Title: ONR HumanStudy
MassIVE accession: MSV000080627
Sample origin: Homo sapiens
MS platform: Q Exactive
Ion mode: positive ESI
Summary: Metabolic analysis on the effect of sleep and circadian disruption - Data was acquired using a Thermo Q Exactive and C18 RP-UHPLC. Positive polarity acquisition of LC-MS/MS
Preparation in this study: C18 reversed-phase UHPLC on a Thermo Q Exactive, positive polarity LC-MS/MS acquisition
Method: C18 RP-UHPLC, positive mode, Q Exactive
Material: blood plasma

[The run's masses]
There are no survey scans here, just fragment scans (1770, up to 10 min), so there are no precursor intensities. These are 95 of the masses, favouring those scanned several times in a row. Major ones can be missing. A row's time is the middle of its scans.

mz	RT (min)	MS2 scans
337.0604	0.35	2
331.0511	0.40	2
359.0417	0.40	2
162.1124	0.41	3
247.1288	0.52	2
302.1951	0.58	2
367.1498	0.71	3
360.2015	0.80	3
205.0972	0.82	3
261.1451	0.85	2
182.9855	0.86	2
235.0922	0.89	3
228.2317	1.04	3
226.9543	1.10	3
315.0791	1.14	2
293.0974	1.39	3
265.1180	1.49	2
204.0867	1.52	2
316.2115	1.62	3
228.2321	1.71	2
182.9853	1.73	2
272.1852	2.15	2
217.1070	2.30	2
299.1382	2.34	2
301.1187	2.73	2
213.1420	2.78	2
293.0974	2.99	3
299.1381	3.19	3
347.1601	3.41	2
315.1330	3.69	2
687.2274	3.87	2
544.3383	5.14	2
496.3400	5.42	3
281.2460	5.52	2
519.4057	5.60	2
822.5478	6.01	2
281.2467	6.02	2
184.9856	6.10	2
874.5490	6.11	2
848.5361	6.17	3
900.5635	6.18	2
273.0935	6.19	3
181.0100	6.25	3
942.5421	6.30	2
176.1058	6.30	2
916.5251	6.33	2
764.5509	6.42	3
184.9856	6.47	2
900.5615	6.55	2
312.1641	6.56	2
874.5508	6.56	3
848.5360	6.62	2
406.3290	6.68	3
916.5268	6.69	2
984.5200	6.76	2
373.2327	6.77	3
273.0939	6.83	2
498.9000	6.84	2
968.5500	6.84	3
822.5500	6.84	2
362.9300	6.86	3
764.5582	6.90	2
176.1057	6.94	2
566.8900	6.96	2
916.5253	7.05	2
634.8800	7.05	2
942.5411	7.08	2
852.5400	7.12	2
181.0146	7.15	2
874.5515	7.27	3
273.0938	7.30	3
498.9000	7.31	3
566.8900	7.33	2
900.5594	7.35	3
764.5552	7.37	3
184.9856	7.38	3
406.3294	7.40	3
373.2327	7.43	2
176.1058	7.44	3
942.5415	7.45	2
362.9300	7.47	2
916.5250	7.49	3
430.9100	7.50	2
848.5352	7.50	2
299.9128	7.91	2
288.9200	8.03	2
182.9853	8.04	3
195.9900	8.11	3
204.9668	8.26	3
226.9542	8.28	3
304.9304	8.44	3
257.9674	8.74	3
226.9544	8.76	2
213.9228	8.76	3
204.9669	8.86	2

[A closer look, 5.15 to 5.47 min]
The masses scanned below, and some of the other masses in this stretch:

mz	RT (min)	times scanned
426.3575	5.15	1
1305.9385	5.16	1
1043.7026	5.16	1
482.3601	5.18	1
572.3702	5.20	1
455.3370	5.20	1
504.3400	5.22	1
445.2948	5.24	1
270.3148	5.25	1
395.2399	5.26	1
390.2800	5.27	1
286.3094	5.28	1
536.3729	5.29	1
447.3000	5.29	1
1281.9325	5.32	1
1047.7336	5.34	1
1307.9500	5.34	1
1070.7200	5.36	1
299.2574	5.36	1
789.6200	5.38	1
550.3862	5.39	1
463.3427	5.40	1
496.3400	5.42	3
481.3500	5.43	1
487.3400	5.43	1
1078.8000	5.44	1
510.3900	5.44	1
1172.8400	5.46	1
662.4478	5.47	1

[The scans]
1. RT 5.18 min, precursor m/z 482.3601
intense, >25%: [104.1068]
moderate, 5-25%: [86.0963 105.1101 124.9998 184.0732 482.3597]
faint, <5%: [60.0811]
[M+H]+ of LPC O-16:0, C24H52NO6P; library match, given at the level the spectrum supports. Belongs to ether lysophosphatidylcholine.
Peak assignments:
  m/z 60.0811 C3H10N+
  m/z 86.0963 C5H12N+
  m/z 104.1068 C5H14NO+
  m/z 124.9998 C2H6O4P+
  m/z 184.0732 C5H15NO4P+
  m/z 482.3597 C24H53NO6P+ (precursor)

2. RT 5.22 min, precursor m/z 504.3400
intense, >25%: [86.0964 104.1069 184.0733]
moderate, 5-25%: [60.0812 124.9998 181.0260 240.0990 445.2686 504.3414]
Appears at about the same time as scan 1, and the two masses fit one molecule, C24H52NO6P, as [M+H]+ there and [M+Na]+ here. From this scan alone: Likely formula C26H50NO6P ([M+H]+, ion C26H51NO6P+). (p = 0.93). Likely class: Glycerophospholipids.
Peak assignments:
  m/z 60.0812 C3H10N+
  m/z 86.0964 C5H12N+
  m/z 104.1069 C5H14NO+
  m/z 124.9998 C2H6O4P+
  m/z 181.0260 C5H10O5P+
  m/z 184.0733 C5H15NO4P+
  m/z 240.0990 C8H19NO5P+
  m/z 445.2686 C23H42O6P+
  m/z 504.3414 C26H51NO6P+ (precursor)

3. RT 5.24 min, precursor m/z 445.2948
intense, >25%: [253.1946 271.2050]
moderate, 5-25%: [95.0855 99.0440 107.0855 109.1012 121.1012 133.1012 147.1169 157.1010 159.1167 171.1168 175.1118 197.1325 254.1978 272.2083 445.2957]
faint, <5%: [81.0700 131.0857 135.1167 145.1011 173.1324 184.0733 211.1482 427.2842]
Ion formula C27H41O5+; adduct and structure open. (p = 1.00).
Peak assignments:
  m/z 95.0855 C7H11+
  m/z 99.0440 C5H7O2+
  m/z 107.0855 C8H11+
  m/z 109.1012 C8H13+
  m/z 121.1012 C9H13+
  m/z 133.1012 C10H13+
  m/z 145.1011 C11H13+
  m/z 147.1169 C11H15+
  m/z 157.1010 C12H13+
  m/z 159.1167 C12H15+
  m/z 171.1168 C13H15+
  m/z 175.1118 C12H15O+
  m/z 197.1325 C15H17+
  m/z 253.1946 C19H25+
  m/z 271.2050 C19H27O+
  m/z 445.2957 C27H41O5+ (precursor)

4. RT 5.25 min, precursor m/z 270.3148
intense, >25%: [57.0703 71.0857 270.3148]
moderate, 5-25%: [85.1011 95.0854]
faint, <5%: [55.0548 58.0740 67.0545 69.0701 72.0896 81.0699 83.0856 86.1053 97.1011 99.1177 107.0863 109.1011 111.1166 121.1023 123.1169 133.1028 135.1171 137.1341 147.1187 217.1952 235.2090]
Ion formula C18H40N+; adduct and structure open. (p = 1.00). Likely class: Organonitrogen compounds.
Peak assignments:
  m/z 55.0548 C4H7+
  m/z 57.0703 C4H9+
  m/z 69.0701 C5H9+
  m/z 71.0857 C5H11+
  m/z 83.0856 C6H11+
  m/z 85.1011 C6H13+
  m/z 97.1011 C7H13+
  m/z 111.1166 C8H15+
  m/z 270.3148 C18H40N+ (precursor)

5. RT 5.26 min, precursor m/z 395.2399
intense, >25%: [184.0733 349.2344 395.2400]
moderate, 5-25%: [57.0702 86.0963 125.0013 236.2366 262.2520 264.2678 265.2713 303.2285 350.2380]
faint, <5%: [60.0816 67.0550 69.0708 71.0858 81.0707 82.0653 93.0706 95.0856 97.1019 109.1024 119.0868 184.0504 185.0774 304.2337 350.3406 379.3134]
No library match. No formula scored well. Mass differences fit CH2O2 to 349.2344. By mass alone: 95.0856 C7H11+, 86.0963 C5H12N+, 82.0653 C5H8N+, 57.0702 C4H9+.

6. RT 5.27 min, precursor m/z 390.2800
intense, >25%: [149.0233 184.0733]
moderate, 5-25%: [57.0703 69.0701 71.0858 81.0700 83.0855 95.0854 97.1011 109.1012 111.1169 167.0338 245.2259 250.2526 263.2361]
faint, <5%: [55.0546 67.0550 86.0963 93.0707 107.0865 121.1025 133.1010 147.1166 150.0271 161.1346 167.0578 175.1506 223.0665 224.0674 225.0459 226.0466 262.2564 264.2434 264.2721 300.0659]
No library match. No formula scored well. By mass alone: 111.1169 C8H15+, 109.1012 C8H13+, 97.1011 C7H13+, 95.0854 C7H11+, 83.0855 C6H11+, 81.0700 C6H9+, 71.0858 C5H11+, 69.0701 C5H9+, 57.0703 C4H9+.

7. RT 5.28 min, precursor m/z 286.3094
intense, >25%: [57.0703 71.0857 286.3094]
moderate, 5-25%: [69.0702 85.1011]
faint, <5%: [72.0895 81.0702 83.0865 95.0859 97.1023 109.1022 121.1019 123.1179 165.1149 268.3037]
Ion formula C18H40NO+; adduct and structure open. (p = 1.00).
Peak assignments:
  m/z 57.0703 C4H9+
  m/z 69.0702 C5H9+
  m/z 71.0857 C5H11+
  m/z 81.0702 C6H9+
  m/z 83.0865 C6H11+
  m/z 85.1011 C6H13+
  m/z 95.0859 C7H11+
  m/z 109.1022 C8H13+
  m/z 286.3094 C18H40NO+ (precursor)

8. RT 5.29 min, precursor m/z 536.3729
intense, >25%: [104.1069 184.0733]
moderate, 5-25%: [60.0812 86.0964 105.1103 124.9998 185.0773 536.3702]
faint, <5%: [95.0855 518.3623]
[M+H]+ of LPC 19:1, C27H54NO7P (rule-based lipid annotation).
Peak assignments:
  m/z 60.0812 C3H10N+
  m/z 86.0964 C5H12N+
  m/z 104.1069 C5H14NO+
  m/z 124.9998 C2H6O4P+
  m/z 184.0733 C5H15NO4P+
  m/z 536.3702 C27H55NO7P+ (precursor)

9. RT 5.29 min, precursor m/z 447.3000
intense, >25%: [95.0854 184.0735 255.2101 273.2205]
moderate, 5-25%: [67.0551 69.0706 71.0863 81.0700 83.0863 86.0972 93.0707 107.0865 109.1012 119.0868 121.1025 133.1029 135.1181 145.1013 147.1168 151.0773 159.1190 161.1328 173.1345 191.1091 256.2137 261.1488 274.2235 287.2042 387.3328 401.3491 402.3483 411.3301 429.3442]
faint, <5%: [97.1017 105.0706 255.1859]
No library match. No formula scored well. By mass alone: 161.1328 C12H17+, 147.1168 C11H15+, 145.1013 C11H13+, 109.1012 C8H13+, 107.0865 C8H11+, 95.0854 C7H11+, 93.0707 C7H9+, 86.0972 C5H12N+, 83.0863 C6H11+, 81.0700 C6H9+, 71.0863 C5H11+, 69.0706 C5H9+, 67.0551 C5H7+.

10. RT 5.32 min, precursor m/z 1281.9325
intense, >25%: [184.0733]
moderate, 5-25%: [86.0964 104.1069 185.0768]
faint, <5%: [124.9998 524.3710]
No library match. No formula scored well. By mass alone: 104.1069 C5H14NO+, 86.0964 C5H12N+. Commonly read as 104.1069 (choline), though other structures fit.

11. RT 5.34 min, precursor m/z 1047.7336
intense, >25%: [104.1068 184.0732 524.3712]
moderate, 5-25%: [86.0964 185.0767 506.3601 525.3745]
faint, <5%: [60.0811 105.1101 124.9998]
Ion formula C52H109N2O14P2+; adduct and structure open. (p = 0.99). Likely class: Glycerophospholipids.
Peak assignments:
  m/z 60.0811 C3H10N+
  m/z 86.0964 C5H12N+
  m/z 104.1068 C5H14NO+
  m/z 124.9998 C2H6O4P+
  m/z 184.0732 C5H15NO4P+

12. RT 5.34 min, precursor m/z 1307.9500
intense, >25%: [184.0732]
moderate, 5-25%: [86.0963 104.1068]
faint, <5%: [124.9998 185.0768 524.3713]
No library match. No formula scored well. By mass alone: 104.1068 C5H14NO+, 86.0963 C5H12N+. Commonly read as 104.1068 (choline), though other structures fit.

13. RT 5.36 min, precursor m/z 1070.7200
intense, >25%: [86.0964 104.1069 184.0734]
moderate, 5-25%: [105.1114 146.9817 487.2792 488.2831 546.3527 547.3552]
Ion formula C52H108N2NaO14P2+; adduct and structure open. The selected precursor is its M+1 isotope peak. (p = 0.92)

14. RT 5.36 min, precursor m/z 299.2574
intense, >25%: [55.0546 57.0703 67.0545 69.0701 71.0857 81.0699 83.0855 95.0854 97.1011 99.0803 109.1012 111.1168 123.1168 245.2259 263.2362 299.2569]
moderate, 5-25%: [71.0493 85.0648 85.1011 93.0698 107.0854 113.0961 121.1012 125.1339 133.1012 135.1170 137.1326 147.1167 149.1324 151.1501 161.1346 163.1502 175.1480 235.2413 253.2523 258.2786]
Ion formula C18H35O3+; adduct and structure open. (p = 1.00).
Peak assignments:
  m/z 55.0546 C4H7+
  m/z 57.0703 C4H9+
  m/z 67.0545 C5H7+
  m/z 69.0701 C5H9+
  m/z 71.0493 C4H7O+
  m/z 71.0857 C5H11+
  m/z 81.0699 C6H9+
  m/z 83.0855 C6H11+
  m/z 85.0648 C5H9O+
  m/z 85.1011 C6H13+
  m/z 93.0698 C7H9+
  m/z 95.0854 C7H11+
  m/z 97.1011 C7H13+
  m/z 99.0803 C6H11O+
  m/z 107.0854 C8H11+
  m/z 109.1012 C8H13+
  m/z 111.1168 C8H15+
  m/z 113.0961 C7H13O+
  m/z 121.1012 C9H13+
  m/z 123.1168 C9H15+
  m/z 133.1012 C10H13+
  m/z 135.1170 C10H15+
  m/z 137.1326 C10H17+
  m/z 147.1167 C11H15+
  m/z 149.1324 C11H17+
  m/z 235.2413 C17H31+
  m/z 245.2259 C18H29+
  m/z 253.2523 C17H33O+
  m/z 263.2362 C18H31O+
  m/z 299.2569 C18H35O3+ (precursor)

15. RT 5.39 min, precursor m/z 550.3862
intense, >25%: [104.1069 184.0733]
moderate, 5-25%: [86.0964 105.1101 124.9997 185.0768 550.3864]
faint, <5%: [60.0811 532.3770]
Level 3: LPC 20:1 | C28H56NO7P | [M+H]+. Double-bond position and branching are not determined.
Peak assignments:
  m/z 60.0811 C3H10N+
  m/z 86.0964 C5H12N+
  m/z 104.1069 C5H14NO+
  m/z 124.9997 C2H6O4P+
  m/z 184.0733 C5H15NO4P+
  m/z 550.3864 C28H57NO7P+ (precursor)

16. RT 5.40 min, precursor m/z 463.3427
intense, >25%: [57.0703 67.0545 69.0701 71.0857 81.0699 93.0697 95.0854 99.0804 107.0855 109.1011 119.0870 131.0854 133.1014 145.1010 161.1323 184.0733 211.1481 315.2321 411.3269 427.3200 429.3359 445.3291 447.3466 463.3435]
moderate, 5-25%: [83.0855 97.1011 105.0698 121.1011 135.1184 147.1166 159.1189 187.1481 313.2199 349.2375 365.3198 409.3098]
Level 4: C28H47O5+.
Peak assignments:
  m/z 57.0703 C4H9+
  m/z 67.0545 C5H7+
  m/z 69.0701 C5H9+
  m/z 71.0857 C5H11+
  m/z 81.0699 C6H9+
  m/z 83.0855 C6H11+
  m/z 93.0697 C7H9+
  m/z 95.0854 C7H11+
  m/z 97.1011 C7H13+
  m/z 99.0804 C6H11O+
  m/z 105.0698 C8H9+
  m/z 107.0855 C8H11+
  m/z 109.1011 C8H13+
  m/z 121.1011 C9H13+
  m/z 131.0854 C10H11+
  m/z 133.1014 C10H13+
  m/z 145.1010 C11H13+
  m/z 147.1166 C11H15+
  m/z 161.1323 C12H17+
  m/z 187.1481 C14H19+
  m/z 211.1481 C16H19+
  m/z 315.2321 C21H31O2+
  m/z 349.2375 C21H33O4+
  m/z 365.3198 C27H41+
  m/z 409.3098 C28H41O2+
  m/z 427.3200 C28H43O3+
  m/z 445.3291 C28H45O4+
  m/z 463.3435 C28H47O5+ (precursor)

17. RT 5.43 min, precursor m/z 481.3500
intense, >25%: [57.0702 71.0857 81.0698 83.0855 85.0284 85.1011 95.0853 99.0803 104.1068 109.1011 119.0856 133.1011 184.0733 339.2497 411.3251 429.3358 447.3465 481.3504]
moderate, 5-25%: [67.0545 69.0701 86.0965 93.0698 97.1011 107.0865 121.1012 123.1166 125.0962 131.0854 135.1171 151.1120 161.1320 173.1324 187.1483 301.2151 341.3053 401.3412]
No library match. No formula scored well. By mass alone: 173.1324 C13H17+, 161.1320 C12H17+, 151.1120 C10H15O+, 135.1171 C10H15+, 133.1011 C10H13+, 131.0854 C10H11+, 123.1166 C9H15+, 121.1012 C9H13+, 119.0856 C9H11+, 109.1011 C8H13+, 104.1068 C5H14NO+, 97.1011 C7H13+, 95.0853 C7H11+, 93.0698 C7H9+, 86.0965 C5H12N+, 85.1011 C6H13+, 85.0284 C4H5O2+, 83.0855 C6H11+, 81.0698 C6H9+, 71.0857 C5H11+, 69.0701 C5H9+, 67.0545 C5H7+, 57.0702 C4H9+. Commonly read as 104.1068 (choline), though other structures fit.

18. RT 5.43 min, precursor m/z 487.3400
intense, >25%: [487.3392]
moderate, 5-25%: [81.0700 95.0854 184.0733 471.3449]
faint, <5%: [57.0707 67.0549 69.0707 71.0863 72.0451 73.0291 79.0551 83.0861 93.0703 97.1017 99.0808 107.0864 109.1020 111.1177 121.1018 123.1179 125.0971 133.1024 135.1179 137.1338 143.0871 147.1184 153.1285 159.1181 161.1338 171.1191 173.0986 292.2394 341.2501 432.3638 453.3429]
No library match. No formula scored well. By mass alone: 121.1018 C9H13+, 111.1177 C8H15+, 109.1020 C8H13+, 107.0864 C8H11+, 99.0808 C6H11O+, 97.1017 C7H13+, 95.0854 C7H11+, 93.0703 C7H9+, 83.0861 C6H11+, 81.0700 C6H9+, 79.0551 C6H7+, 73.0291 C3H5O2+, 72.0451 C3H6NO+, 71.0863 C5H11+, 69.0707 C5H9+, 67.0549 C5H7+, 57.0707 C4H9+.

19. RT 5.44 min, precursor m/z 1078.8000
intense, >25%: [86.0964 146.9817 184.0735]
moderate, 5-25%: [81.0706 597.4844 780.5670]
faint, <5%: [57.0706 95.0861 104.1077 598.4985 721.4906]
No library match. No formula scored well. By mass alone: 86.0964 C5H12N+, 81.0706 C6H9+.

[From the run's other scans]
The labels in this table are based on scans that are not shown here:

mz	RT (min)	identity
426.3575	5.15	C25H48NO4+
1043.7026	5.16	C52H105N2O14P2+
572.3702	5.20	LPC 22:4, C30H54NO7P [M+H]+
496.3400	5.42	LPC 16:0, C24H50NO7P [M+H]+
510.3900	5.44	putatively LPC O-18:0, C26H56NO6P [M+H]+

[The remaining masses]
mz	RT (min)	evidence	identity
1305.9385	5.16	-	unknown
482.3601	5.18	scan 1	putatively LPC O-16:0, C24H52NO6P [M+H]+
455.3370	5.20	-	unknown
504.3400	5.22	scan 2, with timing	probably C26H50NO6P [M+H]+, though it may just be [M+Na]+ of the molecule that gives 482.3601 (putatively LPC O-16:0)
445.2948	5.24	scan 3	C27H41O5+
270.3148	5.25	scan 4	C18H40N+
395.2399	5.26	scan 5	unknown
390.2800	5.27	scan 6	unknown
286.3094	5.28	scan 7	C18H40NO+
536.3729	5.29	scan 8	LPC 19:1, C27H54NO7P [M+H]+
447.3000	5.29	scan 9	unknown
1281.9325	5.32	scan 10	unknown
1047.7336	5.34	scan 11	C52H109N2O14P2+
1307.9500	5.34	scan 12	unknown
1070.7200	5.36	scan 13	perhaps an isotope peak of C52H108N2NaO14P2+
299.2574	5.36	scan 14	C18H35O3+
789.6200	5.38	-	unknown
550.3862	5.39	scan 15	LPC 20:1, C28H56NO7P [M+H]+
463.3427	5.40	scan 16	C28H47O5+
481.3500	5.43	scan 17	unknown
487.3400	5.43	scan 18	unknown
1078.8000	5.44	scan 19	unknown
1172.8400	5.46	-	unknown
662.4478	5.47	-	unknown